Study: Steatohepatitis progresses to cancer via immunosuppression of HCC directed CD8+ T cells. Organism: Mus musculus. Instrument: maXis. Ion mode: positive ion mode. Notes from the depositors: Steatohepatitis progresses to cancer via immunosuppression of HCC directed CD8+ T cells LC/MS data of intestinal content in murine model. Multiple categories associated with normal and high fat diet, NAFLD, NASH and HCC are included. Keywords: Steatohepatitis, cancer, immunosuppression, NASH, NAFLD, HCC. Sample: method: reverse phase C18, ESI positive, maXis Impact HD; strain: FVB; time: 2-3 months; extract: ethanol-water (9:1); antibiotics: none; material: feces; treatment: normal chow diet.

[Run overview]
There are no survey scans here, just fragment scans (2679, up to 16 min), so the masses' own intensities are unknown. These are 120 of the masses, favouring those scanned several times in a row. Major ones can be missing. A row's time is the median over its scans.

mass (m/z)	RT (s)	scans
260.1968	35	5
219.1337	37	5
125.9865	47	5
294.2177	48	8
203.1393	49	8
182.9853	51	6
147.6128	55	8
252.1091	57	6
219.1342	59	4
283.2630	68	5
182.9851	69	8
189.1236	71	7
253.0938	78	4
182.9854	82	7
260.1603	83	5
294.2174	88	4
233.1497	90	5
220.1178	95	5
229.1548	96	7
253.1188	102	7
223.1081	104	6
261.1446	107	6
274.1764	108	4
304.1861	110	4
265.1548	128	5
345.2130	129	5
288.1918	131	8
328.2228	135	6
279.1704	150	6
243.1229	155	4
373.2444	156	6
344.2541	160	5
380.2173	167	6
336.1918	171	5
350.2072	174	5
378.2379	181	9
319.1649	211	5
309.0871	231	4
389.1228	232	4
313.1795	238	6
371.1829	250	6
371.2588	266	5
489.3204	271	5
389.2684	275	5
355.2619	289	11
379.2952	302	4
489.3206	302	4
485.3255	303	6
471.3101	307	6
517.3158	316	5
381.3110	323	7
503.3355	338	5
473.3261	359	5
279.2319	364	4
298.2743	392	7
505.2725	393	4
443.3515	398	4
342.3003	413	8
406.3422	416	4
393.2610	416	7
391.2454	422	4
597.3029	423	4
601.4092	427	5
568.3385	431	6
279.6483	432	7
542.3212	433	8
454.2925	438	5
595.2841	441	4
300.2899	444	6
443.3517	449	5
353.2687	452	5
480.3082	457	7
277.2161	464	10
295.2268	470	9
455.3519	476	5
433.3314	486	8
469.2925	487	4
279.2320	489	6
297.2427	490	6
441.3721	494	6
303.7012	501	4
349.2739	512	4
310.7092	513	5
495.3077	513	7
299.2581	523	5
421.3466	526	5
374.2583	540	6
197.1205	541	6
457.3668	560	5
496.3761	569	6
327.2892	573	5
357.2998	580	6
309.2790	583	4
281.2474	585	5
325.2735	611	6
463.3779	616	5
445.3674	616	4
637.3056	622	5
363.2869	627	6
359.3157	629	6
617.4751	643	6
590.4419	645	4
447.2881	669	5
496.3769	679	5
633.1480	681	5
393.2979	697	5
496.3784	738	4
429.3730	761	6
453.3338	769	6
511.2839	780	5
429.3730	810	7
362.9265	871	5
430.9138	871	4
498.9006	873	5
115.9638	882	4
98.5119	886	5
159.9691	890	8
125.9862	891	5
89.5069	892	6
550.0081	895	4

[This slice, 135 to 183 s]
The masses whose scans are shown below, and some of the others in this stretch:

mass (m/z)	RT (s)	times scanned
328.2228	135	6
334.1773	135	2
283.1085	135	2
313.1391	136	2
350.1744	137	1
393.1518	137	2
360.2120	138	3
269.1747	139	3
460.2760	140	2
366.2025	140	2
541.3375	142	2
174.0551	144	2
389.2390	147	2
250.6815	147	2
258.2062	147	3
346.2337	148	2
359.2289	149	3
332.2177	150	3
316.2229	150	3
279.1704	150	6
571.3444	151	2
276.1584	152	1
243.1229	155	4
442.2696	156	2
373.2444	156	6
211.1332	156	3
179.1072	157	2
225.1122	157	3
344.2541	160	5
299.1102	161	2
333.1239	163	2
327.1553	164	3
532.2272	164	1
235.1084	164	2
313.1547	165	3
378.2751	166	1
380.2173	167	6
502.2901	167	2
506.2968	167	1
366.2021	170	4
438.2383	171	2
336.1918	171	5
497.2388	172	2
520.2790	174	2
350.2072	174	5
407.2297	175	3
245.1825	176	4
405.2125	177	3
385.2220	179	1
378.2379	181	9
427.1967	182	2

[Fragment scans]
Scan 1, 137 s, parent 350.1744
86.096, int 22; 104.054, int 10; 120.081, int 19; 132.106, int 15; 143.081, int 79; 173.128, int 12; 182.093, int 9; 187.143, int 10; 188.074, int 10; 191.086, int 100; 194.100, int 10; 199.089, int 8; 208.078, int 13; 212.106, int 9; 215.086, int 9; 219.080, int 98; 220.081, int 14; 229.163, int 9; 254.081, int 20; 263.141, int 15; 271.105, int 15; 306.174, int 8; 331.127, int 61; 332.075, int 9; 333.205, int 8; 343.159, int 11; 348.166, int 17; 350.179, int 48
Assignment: Best ion formula, uncertain: C14H28N3O5S+. Estimated probability 0.54.
Peak assignments:
  86.096 = C5H12N+
  120.081 = C8H10N+
  143.081 = C6H11N2O2+
  173.128 = C8H17N2O2+
  187.143 = C9H19N2O2+
  188.074 = C8H14NO2S+
  194.100 = C11H16NS+
  208.078 = C11H14NOS+
  212.106 = C6H18N3O3S+
  215.086 = C9H15N2O2S+
  219.080 = C8H15N2O3S+
  254.081 = C7H16N3O5S+ (loss of C7H12)
  263.141 = C11H23N2O3S+ (loss of C3H5NO2)
Candidates for C14H27N3O5S [M+H]+, with the chance of each:
  Ser-Met-Leu, CSCCC(NC(=O)C(N)CO)C(=O)NC(CC(C)C)C(=O)O, p=0.21
  Ser-Met-Ile, CCC(C)C(NC(=O)C(CCSC)NC(=O)C(N)CO)C(=O)O, p=0.09
  Met-Ser-Leu, CSCCC(N)C(=O)NC(CO)C(=O)NC(CC(C)C)C(=O)O, p=0.08
  Met-Ser-Ile, CCC(C)C(NC(=O)C(CO)NC(=O)C(N)CCSC)C(=O)O, p=0.04
  something else, p=0.58

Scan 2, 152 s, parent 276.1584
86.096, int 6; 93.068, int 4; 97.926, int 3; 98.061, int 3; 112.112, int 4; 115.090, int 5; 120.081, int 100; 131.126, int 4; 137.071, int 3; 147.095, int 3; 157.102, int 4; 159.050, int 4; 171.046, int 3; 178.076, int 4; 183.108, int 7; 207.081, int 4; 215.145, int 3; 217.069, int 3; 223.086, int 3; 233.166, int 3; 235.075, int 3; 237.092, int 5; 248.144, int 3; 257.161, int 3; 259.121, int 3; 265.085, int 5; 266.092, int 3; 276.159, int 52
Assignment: Small ions: 120.081 C8H10N+, 86.096 C5H12N+. Possible markers: 120.081 (phenylalanine immonium). Ranked ion formulas (unconfirmed): C16H22NO3+ 0.10.

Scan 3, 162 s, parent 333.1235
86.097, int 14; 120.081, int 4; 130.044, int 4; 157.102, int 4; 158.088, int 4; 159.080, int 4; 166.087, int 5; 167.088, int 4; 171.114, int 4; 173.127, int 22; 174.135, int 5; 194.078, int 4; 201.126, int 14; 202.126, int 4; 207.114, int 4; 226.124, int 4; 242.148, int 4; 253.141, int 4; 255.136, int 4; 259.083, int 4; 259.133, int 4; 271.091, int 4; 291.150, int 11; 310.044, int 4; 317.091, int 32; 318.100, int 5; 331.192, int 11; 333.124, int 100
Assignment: Best ion formula, uncertain: C20H17N2O3+.

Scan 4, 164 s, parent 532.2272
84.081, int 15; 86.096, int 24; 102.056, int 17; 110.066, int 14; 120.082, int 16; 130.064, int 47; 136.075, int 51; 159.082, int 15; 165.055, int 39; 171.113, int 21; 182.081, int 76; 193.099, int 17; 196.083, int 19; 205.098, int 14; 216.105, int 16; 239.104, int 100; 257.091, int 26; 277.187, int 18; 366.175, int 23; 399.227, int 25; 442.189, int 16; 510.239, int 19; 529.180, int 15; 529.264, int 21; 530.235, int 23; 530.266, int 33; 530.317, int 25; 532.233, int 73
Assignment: Small ions: 171.113 C8H15N2O2+, 86.096 C5H12N+, 84.081 C5H10N+. Possible markers: 86.096 (leucine or isoleucine immonium).

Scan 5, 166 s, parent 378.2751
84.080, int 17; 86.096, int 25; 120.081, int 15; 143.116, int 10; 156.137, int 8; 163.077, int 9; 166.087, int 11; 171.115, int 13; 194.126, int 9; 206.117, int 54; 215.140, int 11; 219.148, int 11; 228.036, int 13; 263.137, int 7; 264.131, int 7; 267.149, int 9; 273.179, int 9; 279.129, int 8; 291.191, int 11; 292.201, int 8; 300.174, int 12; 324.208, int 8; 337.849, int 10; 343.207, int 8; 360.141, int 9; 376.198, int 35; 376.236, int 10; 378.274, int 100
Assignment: C21H36N3O3+; most likely C21H35N3O3 as [M+H]+. No structure assigned.

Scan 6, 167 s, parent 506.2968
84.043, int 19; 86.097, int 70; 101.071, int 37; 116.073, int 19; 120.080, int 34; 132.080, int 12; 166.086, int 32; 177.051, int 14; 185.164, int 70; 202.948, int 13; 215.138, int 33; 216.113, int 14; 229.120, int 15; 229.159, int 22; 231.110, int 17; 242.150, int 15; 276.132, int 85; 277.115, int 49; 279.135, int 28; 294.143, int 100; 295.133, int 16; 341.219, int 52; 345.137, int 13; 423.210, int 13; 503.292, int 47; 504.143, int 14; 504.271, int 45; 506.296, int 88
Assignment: Best ion formula, uncertain: C25H40N5O6+. Estimated probability 0.57.
Peak assignments:
  86.097 = C5H12N+
  101.071 = C4H9N2O+
  120.080 = C8H10N+
  132.080 = C9H10N+
  166.086 = C9H12NO2+
  177.051 = C5H9N2O5+
  185.164 = C10H21N2O+
  215.138 = C10H19N2O3+
  216.113 = C12H14N3O+
  229.120 = C13H15N3O+•
  229.159 = C16H21O+
  242.150 = C11H20N3O3+
  277.115 = C9H17N4O6+
  279.135 = C14H19N2O4+
  423.210 = C19H29N5O6+•
  506.296 = C25H40N5O6+ precursor

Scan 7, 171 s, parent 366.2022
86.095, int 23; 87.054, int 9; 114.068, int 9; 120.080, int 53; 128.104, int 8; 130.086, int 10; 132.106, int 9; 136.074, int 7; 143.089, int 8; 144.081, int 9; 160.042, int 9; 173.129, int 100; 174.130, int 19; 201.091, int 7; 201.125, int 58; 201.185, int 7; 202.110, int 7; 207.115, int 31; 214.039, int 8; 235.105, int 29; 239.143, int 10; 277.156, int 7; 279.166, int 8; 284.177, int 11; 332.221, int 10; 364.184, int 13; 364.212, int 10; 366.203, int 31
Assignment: C18H28N3O5+; most likely C18H27N3O5 as [M+H]+. No structure assigned. Estimated probability 0.79.
Peak assignments:
  120.080 = C8H10N+
  130.086 = C6H12NO2+
  144.081 = C10H10N+
  173.129 = C8H17N2O2+
  201.091 = C13H13O2+
  201.125 = C12H15N3+•
  201.185 = C12H25O2+
  239.143 = C17H19O+
  366.203 = C18H28N3O5+ precursor
Candidates for C18H27N3O5 [M+H]+, with the chance of each:
  Ser-Ile-Phe, CCC(C)C(NC(=O)C(N)CO)C(=O)NC(Cc1ccccc1)C(=O)O, p=0.13
  Ser-Leu-Phe, CC(C)CC(NC(=O)C(N)CO)C(=O)NC(Cc1ccccc1)C(=O)O, p=0.12
  Leu-Ser-Phe, CC(C)CC(N)C(=O)NC(CO)C(=O)NC(Cc1ccccc1)C(=O)O, p=0.08
  Phe-Ser-Ile, CCC(C)C(NC(=O)C(CO)NC(=O)C(N)Cc1ccccc1)C(=O)O, p=0.06
  Ser-Phe-Leu, CC(C)CC(NC(=O)C(Cc1ccccc1)NC(=O)C(N)CO)C(=O)O, p=0.05
  something else, p=0.56

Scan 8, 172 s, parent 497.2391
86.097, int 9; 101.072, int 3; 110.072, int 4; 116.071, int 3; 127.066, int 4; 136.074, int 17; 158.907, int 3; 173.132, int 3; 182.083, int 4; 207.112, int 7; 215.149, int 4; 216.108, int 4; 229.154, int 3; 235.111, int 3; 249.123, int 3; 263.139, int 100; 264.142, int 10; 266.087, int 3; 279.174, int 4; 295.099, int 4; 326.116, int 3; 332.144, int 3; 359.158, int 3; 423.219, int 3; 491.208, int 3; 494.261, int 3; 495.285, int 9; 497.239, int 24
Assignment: Best ion formula, uncertain: C26H33N4O6+. Estimated probability 0.83.
Peak assignments:
  86.097 = C5H12N+
  110.072 = C5H8N3+
  136.074 = C6H8N4+•
  207.112 = C11H15N2O2+
  263.139 = C14H19N2O3+
  279.174 = C20H23O+
  497.239 = C26H33N4O6+ precursor
Candidates for C26H32N4O6 [M+H]+, with the chance of each:
  CC(N)C(=O)NC(Cc1ccc(O)cc1)C(=O)N1CCCC1C(=O)NC(Cc1ccccc1)C(=O)O (in silico), p=0.04
  CC(NC(=O)C(N)Cc1ccc(O)cc1)C(=O)N1CCCC1C(=O)NC(Cc1ccccc1)C(=O)O (in silico), p=0.04
  NC(Cc1ccccc1)C(=O)NC(CO)C(=O)N1CCCC1C(=O)NC(Cc1ccccc1)C(=O)O (in silico), p=0.03
  something else, p=0.89

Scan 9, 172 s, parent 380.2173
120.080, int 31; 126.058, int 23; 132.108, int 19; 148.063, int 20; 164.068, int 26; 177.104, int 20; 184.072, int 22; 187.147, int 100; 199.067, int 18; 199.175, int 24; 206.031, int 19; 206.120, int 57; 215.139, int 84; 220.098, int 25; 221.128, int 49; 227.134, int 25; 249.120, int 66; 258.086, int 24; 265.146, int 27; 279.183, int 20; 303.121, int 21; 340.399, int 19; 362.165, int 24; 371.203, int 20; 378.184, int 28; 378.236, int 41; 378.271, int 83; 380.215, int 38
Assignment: Ion formula C19H30N3O5+; adduct and structure open. A better scan would help confirm this.

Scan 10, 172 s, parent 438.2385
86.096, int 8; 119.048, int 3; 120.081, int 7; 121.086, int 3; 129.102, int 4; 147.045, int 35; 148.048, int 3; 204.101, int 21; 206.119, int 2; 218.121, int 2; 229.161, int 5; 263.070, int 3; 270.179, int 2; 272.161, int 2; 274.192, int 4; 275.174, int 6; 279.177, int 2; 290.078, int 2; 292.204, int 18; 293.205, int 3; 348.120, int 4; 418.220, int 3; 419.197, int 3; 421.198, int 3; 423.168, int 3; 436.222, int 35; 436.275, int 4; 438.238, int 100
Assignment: C25H32N3O4+; most likely C25H31N3O4 as [M+H]+. No structure assigned.

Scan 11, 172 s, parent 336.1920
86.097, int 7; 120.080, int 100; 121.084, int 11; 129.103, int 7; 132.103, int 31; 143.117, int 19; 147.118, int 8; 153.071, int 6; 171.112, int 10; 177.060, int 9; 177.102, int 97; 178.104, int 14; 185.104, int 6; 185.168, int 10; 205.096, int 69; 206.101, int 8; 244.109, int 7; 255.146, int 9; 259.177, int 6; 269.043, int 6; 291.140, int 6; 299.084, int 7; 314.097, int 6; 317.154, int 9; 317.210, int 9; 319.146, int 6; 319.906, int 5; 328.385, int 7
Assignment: C17H26N3O4+; most likely C17H25N3O4 as [M+H]+. No structure assigned. Estimated probability 0.95.
Peak assignments:
  86.097 = C5H12N+
  120.080 = C8H10N+
  129.103 = C6H13N2O+
  171.112 = C8H15N2O2+
  177.102 = C10H13N2O+
  205.096 = C11H13N2O2+
Candidates for C17H25N3O4 [M+H]+, with the chance of each:
  Gly-Phe-Leu, CC(C)CC(NC(=O)C(Cc1ccccc1)NC(=O)CN)C(=O)O, p=0.19
  Gly-Phe-Ile, CCC(C)C(NC(=O)C(Cc1ccccc1)NC(=O)CN)C(=O)O, p=0.09
  something else, p=0.72

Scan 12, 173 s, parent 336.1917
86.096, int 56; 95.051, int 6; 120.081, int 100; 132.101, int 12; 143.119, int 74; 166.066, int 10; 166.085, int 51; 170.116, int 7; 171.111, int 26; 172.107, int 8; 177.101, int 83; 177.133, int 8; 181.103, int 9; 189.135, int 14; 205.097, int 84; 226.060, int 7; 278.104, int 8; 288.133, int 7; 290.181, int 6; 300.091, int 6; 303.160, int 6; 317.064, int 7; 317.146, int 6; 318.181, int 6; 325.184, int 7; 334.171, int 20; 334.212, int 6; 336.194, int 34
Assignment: [M+H]+ of C17H25N3O4; a weak lead is Gly-Leu-Phe, CC(C)CC(NC(=O)CN)C(=O)NC(Cc1ccccc1)C(=O)O or something close to it. A better scan would help confirm this. Estimated probability 0.51.
Peak assignments:
  86.096 = C5H12N+
  120.081 = C8H10N+
  132.101 = C6H14NO2+
  166.066 = C12H8N+
  205.097 = C11H13N2O2+
  288.133 = C15H18N3O3+
  318.181 = C17H24N3O3+ (loss of H2O)
  336.194 = C17H26N3O4+ precursor

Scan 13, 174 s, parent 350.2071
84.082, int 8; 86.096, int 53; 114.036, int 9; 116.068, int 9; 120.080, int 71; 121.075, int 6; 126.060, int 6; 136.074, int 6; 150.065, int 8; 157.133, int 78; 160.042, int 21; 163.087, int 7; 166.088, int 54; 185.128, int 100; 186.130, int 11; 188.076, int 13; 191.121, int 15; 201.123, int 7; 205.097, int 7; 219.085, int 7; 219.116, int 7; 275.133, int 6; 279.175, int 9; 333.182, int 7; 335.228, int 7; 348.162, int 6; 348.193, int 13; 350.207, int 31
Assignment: [M+H]+ of C18H27N3O4; a weak lead is Ala-Leu-Phe, CC(C)CC(NC(=O)C(C)N)C(=O)NC(Cc1ccccc1)C(=O)O or something close to it. Estimated probability 0.52. Likely class: Polypeptides.
Peak assignments:
  86.096 = C5H12N+
  120.080 = C8H10N+
  150.065 = C7H8N3O+
  157.133 = C8H17N2O+
  163.087 = C9H11N2O+
  185.128 = C9H17N2O2+
  201.123 = C9H17N2O3+
  205.097 = C11H13N2O2+
  219.116 = C17H15+
  350.207 = C18H28N3O4+ precursor
Candidates for C18H27N3O4 [M+H]+, with the chance of each:
  Ala-Leu-Phe, CC(C)CC(NC(=O)C(C)N)C(=O)NC(Cc1ccccc1)C(=O)O, p=0.40
  Ala-Ile-Phe, CCC(C)C(NC(=O)C(C)N)C(=O)NC(Cc1ccccc1)C(=O)O, p=0.04
  Ala-Phe-Leu, CC(C)CC(NC(=O)C(Cc1ccccc1)NC(=O)C(C)N)C(=O)O, p=0.03
  something else, p=0.53

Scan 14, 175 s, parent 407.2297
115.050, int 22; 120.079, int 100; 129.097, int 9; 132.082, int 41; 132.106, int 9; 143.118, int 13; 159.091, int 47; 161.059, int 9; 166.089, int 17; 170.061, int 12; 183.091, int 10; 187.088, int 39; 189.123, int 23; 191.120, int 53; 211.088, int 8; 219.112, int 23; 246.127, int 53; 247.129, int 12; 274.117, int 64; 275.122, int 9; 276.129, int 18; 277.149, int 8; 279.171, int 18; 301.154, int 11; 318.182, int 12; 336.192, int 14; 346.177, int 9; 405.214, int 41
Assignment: Small ions: 143.118 C7H15N2O+, 115.050 C4H7N2O2+.

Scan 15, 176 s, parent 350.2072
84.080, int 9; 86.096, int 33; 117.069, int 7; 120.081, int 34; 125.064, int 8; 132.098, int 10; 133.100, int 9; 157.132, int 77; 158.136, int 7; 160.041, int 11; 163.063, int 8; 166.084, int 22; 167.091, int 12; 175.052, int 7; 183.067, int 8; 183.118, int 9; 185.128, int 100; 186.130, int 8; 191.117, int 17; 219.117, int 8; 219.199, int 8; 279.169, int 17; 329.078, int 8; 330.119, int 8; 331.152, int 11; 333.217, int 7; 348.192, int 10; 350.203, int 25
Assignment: C18H28N3O4+; most likely C18H27N3O4 as [M+H]+. No structure assigned. Estimated probability 0.83.
Peak assignments:
  84.080 = C5H10N+
  86.096 = C5H12N+
  117.069 = C9H9+
  120.081 = C8H10N+
  133.100 = C10H13+
  185.128 = C9H17N2O2+
  191.117 = C11H15N2O+
  219.117 = C17H15+
  279.169 = C15H23N2O3+ (loss of C3H5NO)
  350.203 = C18H28N3O4+ precursor
Candidates for C18H27N3O4 [M+H]+, with the chance of each:
  Ala-Leu-Phe, CC(C)CC(NC(=O)C(C)N)C(=O)NC(Cc1ccccc1)C(=O)O, p=0.15
  Ala-Ile-Phe, CCC(C)C(NC(=O)C(C)N)C(=O)NC(Cc1ccccc1)C(=O)O, p=0.10
  Leu-Ala-Phe, CC(C)CC(N)C(=O)NC(C)C(=O)NC(Cc1ccccc1)C(=O)O, p=0.09
  Ile-Ala-Phe, CCC(C)C(N)C(=O)NC(C)C(=O)NC(Cc1ccccc1)C(=O)O, p=0.03
  something else, p=0.63

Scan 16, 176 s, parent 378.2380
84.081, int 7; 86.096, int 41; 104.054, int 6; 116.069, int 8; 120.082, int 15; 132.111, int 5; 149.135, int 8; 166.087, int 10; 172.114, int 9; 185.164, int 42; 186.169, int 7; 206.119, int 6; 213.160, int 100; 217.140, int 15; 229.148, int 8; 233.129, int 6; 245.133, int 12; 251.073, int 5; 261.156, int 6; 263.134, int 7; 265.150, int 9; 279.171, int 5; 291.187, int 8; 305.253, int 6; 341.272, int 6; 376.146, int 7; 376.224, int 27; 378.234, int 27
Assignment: C20H32N3O4+; most likely C20H31N3O4 as [M+H]+. No structure assigned. A better scan would help confirm this. Estimated probability 0.74.
Peak assignments:
  84.081 = C5H10N+
  86.096 = C5H12N+
  120.082 = C8H10N+
  185.164 = C10H21N2O+
  213.160 = C11H21N2O2+
  233.129 = C13H17N2O2+
  245.133 = C19H17+
  279.171 = C15H23N2O3+ (loss of C5H9NO)
Candidates for C20H31N3O4 [M+H]+, with the chance of each:
  Val-Ile-Phe, CCC(C)C(NC(=O)C(N)C(C)C)C(=O)NC(Cc1ccccc1)C(=O)O, p=0.07
  Leu-Val-Phe, CC(C)CC(N)C(=O)NC(C(=O)NC(Cc1ccccc1)C(=O)O)C(C)C, p=0.06
  Ile-Val-Phe, CCC(C)C(N)C(=O)NC(C(=O)NC(Cc1ccccc1)C(=O)O)C(C)C, p=0.06
  Val-Leu-Phe, CC(C)CC(NC(=O)C(N)C(C)C)C(=O)NC(Cc1ccccc1)C(=O)O, p=0.04
  something else, p=0.77

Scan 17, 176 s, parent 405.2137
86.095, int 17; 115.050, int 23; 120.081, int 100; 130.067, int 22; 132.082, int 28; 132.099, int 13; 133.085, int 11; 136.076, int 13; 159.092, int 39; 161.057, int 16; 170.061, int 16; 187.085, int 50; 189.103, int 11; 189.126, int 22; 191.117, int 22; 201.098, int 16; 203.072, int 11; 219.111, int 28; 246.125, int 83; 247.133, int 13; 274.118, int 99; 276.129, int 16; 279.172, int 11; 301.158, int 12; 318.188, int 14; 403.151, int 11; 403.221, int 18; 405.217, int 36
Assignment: Small ions: 159.092 C10H11N2+, 120.081 C8H10N+, 115.050 C4H7N2O2+. Possible markers: 159.092 (tryptophan immonium), 120.081 (phenylalanine immonium).

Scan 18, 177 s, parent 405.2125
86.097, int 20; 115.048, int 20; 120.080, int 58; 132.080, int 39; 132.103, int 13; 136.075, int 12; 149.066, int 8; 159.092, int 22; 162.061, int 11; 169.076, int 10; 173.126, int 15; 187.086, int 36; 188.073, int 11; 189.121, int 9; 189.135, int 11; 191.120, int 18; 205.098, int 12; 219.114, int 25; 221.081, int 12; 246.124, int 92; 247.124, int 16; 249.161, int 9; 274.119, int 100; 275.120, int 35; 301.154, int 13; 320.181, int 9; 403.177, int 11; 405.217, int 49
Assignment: Small ions: 159.092 C10H11N2+, 132.080 C9H10N+, 120.080 C8H10N+. Possible markers: 159.092 (tryptophan immonium), 120.080 (phenylalanine immonium).

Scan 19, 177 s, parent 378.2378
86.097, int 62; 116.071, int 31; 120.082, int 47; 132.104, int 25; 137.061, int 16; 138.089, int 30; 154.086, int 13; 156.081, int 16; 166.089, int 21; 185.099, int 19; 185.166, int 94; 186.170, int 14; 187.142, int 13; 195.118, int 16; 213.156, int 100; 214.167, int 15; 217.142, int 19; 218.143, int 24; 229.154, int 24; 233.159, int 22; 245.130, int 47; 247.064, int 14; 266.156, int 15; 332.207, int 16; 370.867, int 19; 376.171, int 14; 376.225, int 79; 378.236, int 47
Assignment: Best ion formula, uncertain: C20H32N3O4+. A better scan would help confirm this.

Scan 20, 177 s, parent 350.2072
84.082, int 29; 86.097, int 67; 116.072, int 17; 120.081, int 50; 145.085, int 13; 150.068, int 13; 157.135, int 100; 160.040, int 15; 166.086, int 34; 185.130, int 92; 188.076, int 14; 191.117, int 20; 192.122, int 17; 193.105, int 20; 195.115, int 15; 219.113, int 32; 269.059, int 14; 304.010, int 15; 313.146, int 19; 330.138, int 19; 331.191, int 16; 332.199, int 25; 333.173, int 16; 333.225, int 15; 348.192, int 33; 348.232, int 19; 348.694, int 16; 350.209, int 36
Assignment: C18H28N3O4+; most likely C18H27N3O4 as [M+H]+. No structure assigned.

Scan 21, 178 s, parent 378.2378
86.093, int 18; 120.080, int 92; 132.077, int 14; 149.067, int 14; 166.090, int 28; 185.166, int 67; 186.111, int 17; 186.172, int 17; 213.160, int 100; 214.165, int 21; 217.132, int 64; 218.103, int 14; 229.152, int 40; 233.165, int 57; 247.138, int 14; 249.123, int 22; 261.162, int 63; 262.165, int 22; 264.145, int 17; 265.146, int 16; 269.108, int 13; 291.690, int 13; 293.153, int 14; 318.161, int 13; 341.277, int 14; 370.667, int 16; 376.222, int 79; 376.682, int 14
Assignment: Best ion formula, uncertain: C20H32N3O4+.

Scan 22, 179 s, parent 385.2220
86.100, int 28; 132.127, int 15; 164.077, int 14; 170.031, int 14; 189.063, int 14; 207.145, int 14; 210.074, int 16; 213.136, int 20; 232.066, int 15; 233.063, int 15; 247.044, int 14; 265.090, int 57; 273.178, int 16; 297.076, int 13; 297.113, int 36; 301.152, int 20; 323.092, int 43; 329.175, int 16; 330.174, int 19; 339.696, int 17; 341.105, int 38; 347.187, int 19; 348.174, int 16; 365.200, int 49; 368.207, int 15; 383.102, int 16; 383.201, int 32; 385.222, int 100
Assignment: Best ion formula, uncertain: C20H33O7+. This ion alone may not settle the call. Some main peaks are unassigned, so the spectrum may be mixed.

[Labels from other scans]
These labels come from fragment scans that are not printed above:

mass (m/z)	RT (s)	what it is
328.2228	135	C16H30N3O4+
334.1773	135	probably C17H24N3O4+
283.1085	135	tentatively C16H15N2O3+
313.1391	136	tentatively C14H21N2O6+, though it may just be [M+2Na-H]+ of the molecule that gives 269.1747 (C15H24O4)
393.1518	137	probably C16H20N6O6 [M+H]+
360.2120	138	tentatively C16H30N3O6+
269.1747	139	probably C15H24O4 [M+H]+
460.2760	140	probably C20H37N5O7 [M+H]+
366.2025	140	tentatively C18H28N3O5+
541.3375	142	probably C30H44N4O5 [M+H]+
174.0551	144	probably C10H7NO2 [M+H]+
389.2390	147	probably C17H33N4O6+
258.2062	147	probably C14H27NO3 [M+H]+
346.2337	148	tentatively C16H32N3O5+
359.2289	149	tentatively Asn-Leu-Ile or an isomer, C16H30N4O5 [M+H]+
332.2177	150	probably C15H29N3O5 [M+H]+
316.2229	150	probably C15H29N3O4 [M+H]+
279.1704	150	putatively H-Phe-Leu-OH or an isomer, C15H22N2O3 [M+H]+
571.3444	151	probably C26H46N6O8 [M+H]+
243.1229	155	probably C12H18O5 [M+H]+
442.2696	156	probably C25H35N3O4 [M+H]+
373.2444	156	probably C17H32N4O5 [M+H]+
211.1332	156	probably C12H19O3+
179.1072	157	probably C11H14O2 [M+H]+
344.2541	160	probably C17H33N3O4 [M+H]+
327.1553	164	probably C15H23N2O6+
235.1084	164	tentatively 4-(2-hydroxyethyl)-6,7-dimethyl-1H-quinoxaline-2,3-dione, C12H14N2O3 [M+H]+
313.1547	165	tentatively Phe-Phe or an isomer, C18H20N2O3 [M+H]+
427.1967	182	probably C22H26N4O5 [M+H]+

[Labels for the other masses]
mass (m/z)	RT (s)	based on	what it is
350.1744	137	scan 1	tentatively C14H28N3O5S+
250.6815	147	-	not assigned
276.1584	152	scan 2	not assigned
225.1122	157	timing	probably [M+H-H2O]+ of the molecule that gives 243.1229 (C12H18O5)
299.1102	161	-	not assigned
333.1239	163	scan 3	tentatively C20H17N2O3+
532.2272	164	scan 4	not assigned
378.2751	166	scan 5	probably C21H35N3O3 [M+H]+
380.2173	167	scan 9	probably C19H30N3O5+
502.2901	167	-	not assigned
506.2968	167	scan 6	tentatively C25H40N5O6+
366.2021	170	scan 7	probably C18H27N3O5 [M+H]+
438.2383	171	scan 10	probably C25H31N3O4 [M+H]+
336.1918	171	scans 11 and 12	tentatively Gly-Leu-Phe or an isomer, C17H25N3O4 [M+H]+
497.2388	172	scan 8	tentatively C26H33N4O6+
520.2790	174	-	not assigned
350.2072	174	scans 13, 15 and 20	tentatively Ala-Leu-Phe or an isomer, C18H27N3O4 [M+H]+
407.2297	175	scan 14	not assigned
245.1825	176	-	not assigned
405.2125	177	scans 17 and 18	not assigned
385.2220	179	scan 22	tentatively C20H33O7+ (the spectrum may be mixed)
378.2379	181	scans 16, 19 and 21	probably C20H31N3O4 [M+H]+

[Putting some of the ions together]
- At 155 s, 2 masses probably come from one molecule, C12H18O5: 243.1229 [M+H]+ and 225.1122 [M+H-H2O]+.